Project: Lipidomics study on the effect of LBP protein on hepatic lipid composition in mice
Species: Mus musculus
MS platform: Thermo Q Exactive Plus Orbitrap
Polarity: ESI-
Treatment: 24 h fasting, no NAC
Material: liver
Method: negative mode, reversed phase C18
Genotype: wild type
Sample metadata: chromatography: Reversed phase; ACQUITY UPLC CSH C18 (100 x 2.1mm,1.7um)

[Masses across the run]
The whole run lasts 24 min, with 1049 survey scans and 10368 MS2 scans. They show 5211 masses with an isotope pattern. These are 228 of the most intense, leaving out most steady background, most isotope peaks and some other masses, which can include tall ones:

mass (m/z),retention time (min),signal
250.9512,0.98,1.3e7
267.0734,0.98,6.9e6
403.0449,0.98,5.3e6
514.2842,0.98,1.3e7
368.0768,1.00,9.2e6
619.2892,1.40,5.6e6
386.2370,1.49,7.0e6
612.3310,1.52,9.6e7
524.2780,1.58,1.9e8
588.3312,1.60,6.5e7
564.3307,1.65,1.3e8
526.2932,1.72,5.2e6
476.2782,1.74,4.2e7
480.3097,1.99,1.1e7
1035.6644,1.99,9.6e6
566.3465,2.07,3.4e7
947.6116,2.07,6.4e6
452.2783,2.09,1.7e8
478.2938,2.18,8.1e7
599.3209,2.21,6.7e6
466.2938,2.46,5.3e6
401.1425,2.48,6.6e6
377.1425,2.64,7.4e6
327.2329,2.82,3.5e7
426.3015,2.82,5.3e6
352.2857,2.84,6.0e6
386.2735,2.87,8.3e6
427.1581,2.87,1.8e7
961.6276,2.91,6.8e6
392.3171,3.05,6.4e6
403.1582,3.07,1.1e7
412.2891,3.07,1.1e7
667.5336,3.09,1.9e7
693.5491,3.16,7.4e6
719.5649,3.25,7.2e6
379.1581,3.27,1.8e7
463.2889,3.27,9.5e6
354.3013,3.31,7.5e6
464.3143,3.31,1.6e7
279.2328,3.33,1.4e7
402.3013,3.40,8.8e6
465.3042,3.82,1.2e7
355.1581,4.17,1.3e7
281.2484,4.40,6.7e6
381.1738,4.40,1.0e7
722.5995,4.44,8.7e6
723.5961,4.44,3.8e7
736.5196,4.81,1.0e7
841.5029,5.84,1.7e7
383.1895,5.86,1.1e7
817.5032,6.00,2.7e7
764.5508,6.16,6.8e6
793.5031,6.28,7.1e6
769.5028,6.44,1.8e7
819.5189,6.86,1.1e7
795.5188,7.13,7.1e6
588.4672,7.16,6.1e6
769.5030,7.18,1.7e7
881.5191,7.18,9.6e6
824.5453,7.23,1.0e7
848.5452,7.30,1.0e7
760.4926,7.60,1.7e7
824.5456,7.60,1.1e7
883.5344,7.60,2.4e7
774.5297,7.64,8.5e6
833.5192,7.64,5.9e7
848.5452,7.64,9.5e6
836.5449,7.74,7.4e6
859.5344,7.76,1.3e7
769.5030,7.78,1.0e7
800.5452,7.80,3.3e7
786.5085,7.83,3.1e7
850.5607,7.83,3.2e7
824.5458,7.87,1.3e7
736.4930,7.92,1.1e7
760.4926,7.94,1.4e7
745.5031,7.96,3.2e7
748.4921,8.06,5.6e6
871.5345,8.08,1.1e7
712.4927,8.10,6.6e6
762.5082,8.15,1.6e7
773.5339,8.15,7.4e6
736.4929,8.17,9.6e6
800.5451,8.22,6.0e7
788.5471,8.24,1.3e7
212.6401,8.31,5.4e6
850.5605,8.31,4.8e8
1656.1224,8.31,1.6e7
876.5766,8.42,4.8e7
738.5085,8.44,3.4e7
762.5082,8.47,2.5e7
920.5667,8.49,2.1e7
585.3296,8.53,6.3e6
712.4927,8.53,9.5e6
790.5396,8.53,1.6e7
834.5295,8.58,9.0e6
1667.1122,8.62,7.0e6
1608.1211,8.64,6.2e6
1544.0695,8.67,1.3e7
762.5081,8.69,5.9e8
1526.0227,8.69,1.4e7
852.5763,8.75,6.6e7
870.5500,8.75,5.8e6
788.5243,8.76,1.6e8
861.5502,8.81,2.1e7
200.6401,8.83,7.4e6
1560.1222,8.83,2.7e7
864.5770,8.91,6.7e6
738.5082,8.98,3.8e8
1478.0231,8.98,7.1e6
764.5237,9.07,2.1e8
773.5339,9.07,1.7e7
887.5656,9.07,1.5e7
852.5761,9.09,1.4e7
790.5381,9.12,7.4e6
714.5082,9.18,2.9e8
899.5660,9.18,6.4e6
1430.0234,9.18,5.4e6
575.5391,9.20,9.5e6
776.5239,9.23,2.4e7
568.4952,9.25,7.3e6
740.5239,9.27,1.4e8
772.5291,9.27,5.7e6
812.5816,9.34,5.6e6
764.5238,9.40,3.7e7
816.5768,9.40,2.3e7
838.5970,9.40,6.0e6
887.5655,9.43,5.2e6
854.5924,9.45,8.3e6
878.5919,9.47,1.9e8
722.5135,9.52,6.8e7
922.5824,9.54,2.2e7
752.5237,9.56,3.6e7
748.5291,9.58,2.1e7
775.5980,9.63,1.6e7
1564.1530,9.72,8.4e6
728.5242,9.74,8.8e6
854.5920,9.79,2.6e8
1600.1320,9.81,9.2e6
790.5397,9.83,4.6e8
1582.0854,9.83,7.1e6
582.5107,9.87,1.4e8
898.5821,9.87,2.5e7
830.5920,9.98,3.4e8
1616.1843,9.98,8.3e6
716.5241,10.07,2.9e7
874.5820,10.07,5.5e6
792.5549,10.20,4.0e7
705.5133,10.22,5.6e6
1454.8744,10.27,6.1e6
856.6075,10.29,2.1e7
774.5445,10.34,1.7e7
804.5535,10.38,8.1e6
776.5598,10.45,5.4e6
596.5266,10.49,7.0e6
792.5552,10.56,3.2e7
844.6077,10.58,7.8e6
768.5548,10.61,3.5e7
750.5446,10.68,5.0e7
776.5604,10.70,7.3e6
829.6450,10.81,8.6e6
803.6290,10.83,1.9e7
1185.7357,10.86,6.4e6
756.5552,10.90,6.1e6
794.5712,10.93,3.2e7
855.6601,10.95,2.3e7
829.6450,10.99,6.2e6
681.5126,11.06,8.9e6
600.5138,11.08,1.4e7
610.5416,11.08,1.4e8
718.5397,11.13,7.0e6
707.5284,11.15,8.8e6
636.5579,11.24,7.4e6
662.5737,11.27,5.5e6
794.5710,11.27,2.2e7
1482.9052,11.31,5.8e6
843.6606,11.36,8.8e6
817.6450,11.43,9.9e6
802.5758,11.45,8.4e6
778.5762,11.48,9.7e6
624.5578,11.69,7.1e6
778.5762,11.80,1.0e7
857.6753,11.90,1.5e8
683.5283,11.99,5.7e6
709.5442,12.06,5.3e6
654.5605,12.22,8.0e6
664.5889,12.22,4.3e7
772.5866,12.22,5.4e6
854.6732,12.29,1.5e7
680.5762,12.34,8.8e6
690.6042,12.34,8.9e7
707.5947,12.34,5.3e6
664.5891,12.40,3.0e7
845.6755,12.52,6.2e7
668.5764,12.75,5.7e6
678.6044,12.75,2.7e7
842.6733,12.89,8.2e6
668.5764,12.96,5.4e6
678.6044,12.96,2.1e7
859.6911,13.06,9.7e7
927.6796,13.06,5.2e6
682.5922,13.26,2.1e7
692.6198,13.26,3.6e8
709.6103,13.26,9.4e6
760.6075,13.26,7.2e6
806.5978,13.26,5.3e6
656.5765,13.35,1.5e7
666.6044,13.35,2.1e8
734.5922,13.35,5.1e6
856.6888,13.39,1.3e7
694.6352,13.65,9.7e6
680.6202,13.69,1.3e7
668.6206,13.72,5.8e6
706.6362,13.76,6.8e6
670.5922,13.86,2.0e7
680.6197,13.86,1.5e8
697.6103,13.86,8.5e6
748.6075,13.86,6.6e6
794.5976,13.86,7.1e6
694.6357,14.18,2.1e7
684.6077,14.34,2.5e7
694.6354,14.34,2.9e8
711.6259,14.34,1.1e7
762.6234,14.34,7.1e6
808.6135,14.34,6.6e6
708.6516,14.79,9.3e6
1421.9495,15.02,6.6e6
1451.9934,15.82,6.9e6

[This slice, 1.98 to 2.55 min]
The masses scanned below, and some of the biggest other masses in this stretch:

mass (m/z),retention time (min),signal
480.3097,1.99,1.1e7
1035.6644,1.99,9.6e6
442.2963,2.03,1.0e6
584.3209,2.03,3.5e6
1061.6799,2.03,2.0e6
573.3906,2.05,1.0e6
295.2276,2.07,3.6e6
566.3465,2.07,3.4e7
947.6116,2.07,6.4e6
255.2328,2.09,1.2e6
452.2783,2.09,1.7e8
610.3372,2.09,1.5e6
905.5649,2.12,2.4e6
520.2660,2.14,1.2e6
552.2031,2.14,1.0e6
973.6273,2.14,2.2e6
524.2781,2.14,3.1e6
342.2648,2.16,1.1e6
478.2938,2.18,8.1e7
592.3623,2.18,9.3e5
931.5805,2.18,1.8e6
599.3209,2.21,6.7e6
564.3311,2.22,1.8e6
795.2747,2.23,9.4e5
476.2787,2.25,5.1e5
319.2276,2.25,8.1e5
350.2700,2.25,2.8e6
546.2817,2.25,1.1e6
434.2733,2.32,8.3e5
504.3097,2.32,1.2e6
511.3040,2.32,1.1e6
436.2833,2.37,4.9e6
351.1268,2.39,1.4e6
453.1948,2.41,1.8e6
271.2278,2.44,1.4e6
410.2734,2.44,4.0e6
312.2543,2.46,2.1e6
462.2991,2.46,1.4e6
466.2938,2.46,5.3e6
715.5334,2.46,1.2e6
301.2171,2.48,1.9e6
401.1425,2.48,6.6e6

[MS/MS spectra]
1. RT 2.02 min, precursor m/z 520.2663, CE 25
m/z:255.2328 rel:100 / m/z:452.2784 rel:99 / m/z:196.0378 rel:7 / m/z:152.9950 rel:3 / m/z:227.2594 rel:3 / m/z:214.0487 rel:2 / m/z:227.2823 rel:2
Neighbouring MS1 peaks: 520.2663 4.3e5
Composition C22H44NNaO9P-; not identified further. (p = 0.96). Likely class: Glycerophospholipids. Another ion of the same compound would help confirm this.
Fragment ions:
  452.2784 = C21H43NO7P-
  255.2328 = C16H31O2-

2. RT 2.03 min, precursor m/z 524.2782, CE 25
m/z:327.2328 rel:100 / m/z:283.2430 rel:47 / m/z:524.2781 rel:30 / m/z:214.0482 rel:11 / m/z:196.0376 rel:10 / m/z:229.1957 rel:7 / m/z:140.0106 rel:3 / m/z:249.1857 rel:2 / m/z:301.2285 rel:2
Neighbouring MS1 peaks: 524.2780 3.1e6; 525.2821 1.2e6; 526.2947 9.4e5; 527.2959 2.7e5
Level 3: LPE 22:6 | C27H44NO7P | [M-H]-. The chain is known only by its carbons and double bonds.
Fragment ions:
  524.2781 = C27H43NO7P- precursor
  327.2328 = C22H31O2-
  283.2430 = C21H31-
  229.1957 = C17H25-
  214.0482 = C5H13NO6P-
  196.0376 = C5H11NO5P-

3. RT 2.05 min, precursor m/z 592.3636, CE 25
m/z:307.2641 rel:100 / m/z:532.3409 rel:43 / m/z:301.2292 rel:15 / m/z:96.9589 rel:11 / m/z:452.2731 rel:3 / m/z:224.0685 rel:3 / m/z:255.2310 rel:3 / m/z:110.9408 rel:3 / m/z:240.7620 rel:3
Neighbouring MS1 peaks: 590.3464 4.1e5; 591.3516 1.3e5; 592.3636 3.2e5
Lipid: LPC 20:2 (C28H54NO7P, [M+HCOO]-).
Fragment ions:
  532.3409 = C27H51NO7P-
  307.2641 = C20H35O2-

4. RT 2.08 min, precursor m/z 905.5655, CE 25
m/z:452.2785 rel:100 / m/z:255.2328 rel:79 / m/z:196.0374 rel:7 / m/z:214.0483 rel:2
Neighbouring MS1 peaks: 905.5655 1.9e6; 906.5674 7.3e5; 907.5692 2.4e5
Composition C42H87N2O14P2-; not identified further. (p = 0.95). Likely class: Glycerophospholipids.
Fragment ions:
  452.2785 = C21H43NO7P-
  255.2328 = C16H31O2-
  196.0374 = C5H11NO5P-

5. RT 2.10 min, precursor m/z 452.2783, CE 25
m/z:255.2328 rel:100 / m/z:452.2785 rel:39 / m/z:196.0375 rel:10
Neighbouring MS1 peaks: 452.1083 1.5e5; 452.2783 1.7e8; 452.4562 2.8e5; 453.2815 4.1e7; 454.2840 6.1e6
[M-H]- of LPE 16:0, C21H44NO7P (rule-based lipid annotation). The spectrum gives chain length, not branching or attachment site.
Fragment ions:
  452.2785 = C21H43NO7P- precursor
  255.2328 = C16H31O2-
  196.0375 = C5H11NO5P-

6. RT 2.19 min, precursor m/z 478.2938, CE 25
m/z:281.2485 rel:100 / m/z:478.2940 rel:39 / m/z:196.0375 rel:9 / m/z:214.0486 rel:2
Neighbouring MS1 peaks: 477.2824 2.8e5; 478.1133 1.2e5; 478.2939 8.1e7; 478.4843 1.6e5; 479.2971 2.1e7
Composition C23H45NO7P-; not identified further. Possibly formed in the source. (p = 1.00).
Fragment ions:
  478.2940 = C23H45NO7P- precursor
  281.2485 = C18H33O2-
  196.0375 = C5H11NO5P-

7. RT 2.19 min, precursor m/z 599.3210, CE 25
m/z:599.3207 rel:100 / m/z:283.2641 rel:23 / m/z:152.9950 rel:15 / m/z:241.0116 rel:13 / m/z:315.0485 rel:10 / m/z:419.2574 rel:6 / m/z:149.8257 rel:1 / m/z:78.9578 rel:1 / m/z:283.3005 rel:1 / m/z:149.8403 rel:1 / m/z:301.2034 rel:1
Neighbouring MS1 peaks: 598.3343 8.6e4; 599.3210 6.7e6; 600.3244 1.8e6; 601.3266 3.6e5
[M-H]- of LPI 18:0, C27H53O12P (rule-based lipid annotation). Branching and the place of the chain on the backbone are not determined.
Fragment ions:
  599.3207 = C27H52O12P- precursor
  419.2574 = C21H40O6P-
  315.0485 = C9H16O10P-
  283.2641 = C18H35O2-
  241.0116 = C6H10O8P-
  152.9950 = C3H6O5P-

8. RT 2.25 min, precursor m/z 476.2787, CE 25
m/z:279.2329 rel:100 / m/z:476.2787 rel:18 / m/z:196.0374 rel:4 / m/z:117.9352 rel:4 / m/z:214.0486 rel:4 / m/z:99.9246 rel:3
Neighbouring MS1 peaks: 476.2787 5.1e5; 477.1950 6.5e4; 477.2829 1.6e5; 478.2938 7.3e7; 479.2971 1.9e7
Fragments are those of a lysophosphatidylethanolamine. Mass fits LPE 18:2, C23H44NO7P, as [M-H]-. Double-bond position and branching are not determined.
Fragment ions:
  476.2787 = C23H43NO7P- precursor
  279.2329 = C18H31O2-
  196.0374 = C5H11NO5P-

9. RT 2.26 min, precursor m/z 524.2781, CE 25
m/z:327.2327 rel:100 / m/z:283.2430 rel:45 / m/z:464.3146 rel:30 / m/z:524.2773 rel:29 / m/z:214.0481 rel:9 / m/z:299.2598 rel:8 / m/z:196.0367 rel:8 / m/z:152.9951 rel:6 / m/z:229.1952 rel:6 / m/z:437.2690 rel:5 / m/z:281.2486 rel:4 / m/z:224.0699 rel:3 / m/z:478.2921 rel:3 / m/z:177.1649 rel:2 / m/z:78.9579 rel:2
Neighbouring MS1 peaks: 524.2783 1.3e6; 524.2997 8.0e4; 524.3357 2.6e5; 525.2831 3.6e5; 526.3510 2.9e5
lysophosphatidylethanolamine; LPE 22:6; C27H44NO7P; [M-H]-. Double-bond position and branching are not determined.
Fragment ions:
  524.2773 = C27H43NO7P- precursor
  327.2327 = C22H31O2-
  299.2598 = C18H35O3-
  283.2430 = C21H31-
  281.2486 = C18H33O2-
  229.1952 = C17H25-
  214.0481 = C5H13NO6P-
  152.9951 = C3H6O5P-

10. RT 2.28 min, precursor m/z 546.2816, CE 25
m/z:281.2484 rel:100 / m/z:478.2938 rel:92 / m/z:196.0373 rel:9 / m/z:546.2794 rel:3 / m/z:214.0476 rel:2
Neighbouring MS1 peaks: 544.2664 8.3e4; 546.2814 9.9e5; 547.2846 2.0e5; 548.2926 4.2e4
Composition C24H46NNaO9P-; not identified further. Another ion of the same compound would help confirm this. (p = 0.98).
Fragment ions:
  546.2794 = C24H46NNaO9P- precursor
  478.2938 = C23H45NO7P-
  281.2484 = C18H33O2-

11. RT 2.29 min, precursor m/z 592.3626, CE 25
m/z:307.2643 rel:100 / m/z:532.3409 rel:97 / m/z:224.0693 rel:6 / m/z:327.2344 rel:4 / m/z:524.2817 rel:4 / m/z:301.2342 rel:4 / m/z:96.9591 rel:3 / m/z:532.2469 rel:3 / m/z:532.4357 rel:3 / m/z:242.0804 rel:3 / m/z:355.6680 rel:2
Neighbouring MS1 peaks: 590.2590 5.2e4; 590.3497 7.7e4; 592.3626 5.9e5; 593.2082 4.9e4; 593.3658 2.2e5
Level 3: LPC 20:2 | C28H54NO7P | [M+HCOO]-. Double-bond position and branching are not determined.
Fragment ions:
  532.3409 = C27H51NO7P-
  307.2643 = C20H35O2-
  224.0693 = C7H15NO5P-

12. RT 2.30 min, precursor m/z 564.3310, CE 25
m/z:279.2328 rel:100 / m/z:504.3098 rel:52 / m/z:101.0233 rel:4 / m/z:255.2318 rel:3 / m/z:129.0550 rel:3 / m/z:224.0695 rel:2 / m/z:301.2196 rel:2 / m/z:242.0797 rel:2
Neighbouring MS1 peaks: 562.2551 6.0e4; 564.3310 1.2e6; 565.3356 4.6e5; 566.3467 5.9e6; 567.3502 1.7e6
LPC 18:2, C26H50NO7P, [M+HCOO]-; lysophosphatidylcholine by its class-specific fragments.
Fragment ions:
  504.3098 = C25H47NO7P-
  279.2328 = C18H31O2-

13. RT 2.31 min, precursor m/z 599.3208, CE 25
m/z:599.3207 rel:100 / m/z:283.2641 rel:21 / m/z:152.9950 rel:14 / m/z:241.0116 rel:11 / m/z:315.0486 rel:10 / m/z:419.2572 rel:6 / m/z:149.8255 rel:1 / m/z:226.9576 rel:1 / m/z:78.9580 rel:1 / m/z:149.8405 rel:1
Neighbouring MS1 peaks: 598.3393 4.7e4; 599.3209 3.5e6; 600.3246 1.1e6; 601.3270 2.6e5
Lipid LPI 18:0 (C27H53O12P, [M-H]-), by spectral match.
Fragment ions:
  599.3207 = C27H52O12P- precursor
  315.0486 = C9H16O10P-
  283.2641 = C18H35O2-
  241.0116 = C6H10O8P-
  152.9950 = C3H6O5P-

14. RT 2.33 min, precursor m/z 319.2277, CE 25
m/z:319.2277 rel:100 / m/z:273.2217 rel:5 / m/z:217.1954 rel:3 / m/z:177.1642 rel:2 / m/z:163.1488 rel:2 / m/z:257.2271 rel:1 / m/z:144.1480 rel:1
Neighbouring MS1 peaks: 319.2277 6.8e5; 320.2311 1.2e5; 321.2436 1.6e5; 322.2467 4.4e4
Composition C20H31O3-; not identified further. (p = 1.00).
Fragment ions:
  319.2277 = C20H31O3- precursor
  273.2217 = C19H29O-
  257.2271 = C19H29-
  217.1954 = C16H25-
  177.1642 = C13H21-
  163.1488 = C12H19-

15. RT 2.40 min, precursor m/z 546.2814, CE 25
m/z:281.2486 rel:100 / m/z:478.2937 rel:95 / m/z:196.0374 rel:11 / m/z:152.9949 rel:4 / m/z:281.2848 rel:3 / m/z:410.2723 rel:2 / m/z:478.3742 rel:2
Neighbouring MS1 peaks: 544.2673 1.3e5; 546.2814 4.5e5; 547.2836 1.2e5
Composition C24H46NNaO9P-; not identified further. Another ion of the same compound would help confirm this. (p = 0.97).
Fragment ions:
  478.2937 = C23H45NO7P-
  281.2486 = C18H33O2-

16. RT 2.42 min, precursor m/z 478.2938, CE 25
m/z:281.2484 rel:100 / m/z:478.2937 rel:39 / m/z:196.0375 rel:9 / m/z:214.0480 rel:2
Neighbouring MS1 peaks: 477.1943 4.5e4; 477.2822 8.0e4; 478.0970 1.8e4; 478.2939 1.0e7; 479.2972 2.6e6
Fragments are those of a lysophosphatidylethanolamine. Mass fits LPE 18:1, C23H46NO7P, as [M-H]-. The chain is known only by its carbons and double bonds.
Fragment ions:
  478.2937 = C23H45NO7P- precursor
  281.2484 = C18H33O2-
  196.0375 = C5H11NO5P-

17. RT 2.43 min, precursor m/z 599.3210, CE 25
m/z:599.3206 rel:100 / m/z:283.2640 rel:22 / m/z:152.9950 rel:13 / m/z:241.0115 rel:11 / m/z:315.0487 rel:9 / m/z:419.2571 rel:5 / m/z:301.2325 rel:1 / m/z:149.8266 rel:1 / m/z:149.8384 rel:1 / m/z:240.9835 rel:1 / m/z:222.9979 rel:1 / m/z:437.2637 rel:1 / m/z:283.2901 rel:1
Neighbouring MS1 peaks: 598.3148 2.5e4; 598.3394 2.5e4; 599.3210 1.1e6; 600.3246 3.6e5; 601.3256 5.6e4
Lipid: LPI 18:0 (C27H53O12P, [M-H]-). The spectrum gives chain length, not branching or attachment site.
Fragment ions:
  599.3206 = C27H52O12P- precursor
  419.2571 = C21H40O6P-
  315.0487 = C9H16O10P-
  283.2640 = C18H35O2-
  241.0115 = C6H10O8P-
  152.9950 = C3H6O5P-

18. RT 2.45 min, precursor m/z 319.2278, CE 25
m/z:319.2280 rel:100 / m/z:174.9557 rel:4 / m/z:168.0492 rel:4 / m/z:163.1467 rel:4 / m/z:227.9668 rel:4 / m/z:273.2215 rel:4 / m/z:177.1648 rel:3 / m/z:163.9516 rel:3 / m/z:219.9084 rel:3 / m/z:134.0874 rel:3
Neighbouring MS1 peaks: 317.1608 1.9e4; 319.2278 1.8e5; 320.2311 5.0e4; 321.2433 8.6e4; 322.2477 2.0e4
Best ion formula, uncertain: C20H31O3-.

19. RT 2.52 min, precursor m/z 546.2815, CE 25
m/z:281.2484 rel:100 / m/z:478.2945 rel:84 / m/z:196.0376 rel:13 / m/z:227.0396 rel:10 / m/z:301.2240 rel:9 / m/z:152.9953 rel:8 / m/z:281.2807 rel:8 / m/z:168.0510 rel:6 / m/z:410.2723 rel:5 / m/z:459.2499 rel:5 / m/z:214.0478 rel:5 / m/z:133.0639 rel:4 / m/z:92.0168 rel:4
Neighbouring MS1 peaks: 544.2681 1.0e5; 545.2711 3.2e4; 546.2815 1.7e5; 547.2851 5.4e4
Composition C24H46NNaO9P-; not identified further. (p = 0.93). Likely class: Glycerophospholipids. Another ion of the same compound would help confirm this.
Fragment ions:
  478.2945 = C23H45NO7P-
  281.2484 = C18H33O2-
  168.0510 = C4H10NO6-
  133.0639 = C7H10NaO-

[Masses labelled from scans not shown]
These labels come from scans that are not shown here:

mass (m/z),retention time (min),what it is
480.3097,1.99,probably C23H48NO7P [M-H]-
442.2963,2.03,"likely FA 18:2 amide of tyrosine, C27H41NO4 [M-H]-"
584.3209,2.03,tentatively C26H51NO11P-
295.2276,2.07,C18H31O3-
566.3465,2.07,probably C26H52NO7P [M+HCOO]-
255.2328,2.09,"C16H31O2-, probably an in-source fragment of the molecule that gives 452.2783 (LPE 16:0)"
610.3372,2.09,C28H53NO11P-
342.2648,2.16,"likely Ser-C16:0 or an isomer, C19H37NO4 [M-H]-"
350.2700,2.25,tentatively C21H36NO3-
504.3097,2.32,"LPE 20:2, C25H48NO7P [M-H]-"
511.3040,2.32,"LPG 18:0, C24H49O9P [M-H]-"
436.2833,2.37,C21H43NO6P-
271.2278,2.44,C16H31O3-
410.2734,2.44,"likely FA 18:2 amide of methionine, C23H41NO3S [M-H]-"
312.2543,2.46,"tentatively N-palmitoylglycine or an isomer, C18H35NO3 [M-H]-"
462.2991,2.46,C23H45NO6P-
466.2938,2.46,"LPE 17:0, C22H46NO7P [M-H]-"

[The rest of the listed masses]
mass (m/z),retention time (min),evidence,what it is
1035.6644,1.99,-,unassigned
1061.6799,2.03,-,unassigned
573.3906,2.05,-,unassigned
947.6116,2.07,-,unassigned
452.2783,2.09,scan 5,"LPE 16:0, C21H44NO7P [M-H]-"
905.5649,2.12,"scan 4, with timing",probably [2M-H]- of the molecule that gives 452.2783 (LPE 16:0)
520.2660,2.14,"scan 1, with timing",probably [M-H+HCOONa]- of the molecule that gives 452.2783 (LPE 16:0)
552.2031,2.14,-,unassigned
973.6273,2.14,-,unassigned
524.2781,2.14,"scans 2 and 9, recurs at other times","LPE 22:6, C27H44NO7P [M-H]- (perhaps background, or a peak's tail)"
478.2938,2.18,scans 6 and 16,"LPE 18:1, C23H46NO7P [M-H]-"
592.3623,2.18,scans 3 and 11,"LPC 20:2, C28H54NO7P [M+HCOO]-"
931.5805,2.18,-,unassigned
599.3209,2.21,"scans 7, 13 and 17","LPI 18:0, C27H53O12P [M-H]-"
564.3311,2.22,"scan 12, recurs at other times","LPC 18:2, C26H50NO7P [M+HCOO]- (perhaps background, or a peak's tail)"
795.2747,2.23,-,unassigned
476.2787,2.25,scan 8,"LPE 18:2, C23H44NO7P [M-H]-"
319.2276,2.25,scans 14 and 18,C20H31O3-
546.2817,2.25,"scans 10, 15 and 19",probably C24H46NNaO9P-
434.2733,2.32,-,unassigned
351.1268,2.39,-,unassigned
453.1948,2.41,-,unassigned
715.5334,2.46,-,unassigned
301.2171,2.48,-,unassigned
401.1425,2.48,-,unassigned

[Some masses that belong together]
- At 2.09 min, 4 masses probably come from one molecule, LPE 16:0 (C21H44NO7P): 452.2783 [M-H]-, 520.2660 [M-H+HCOONa]-, 905.5649 [2M-H]- and 255.2328 fragment.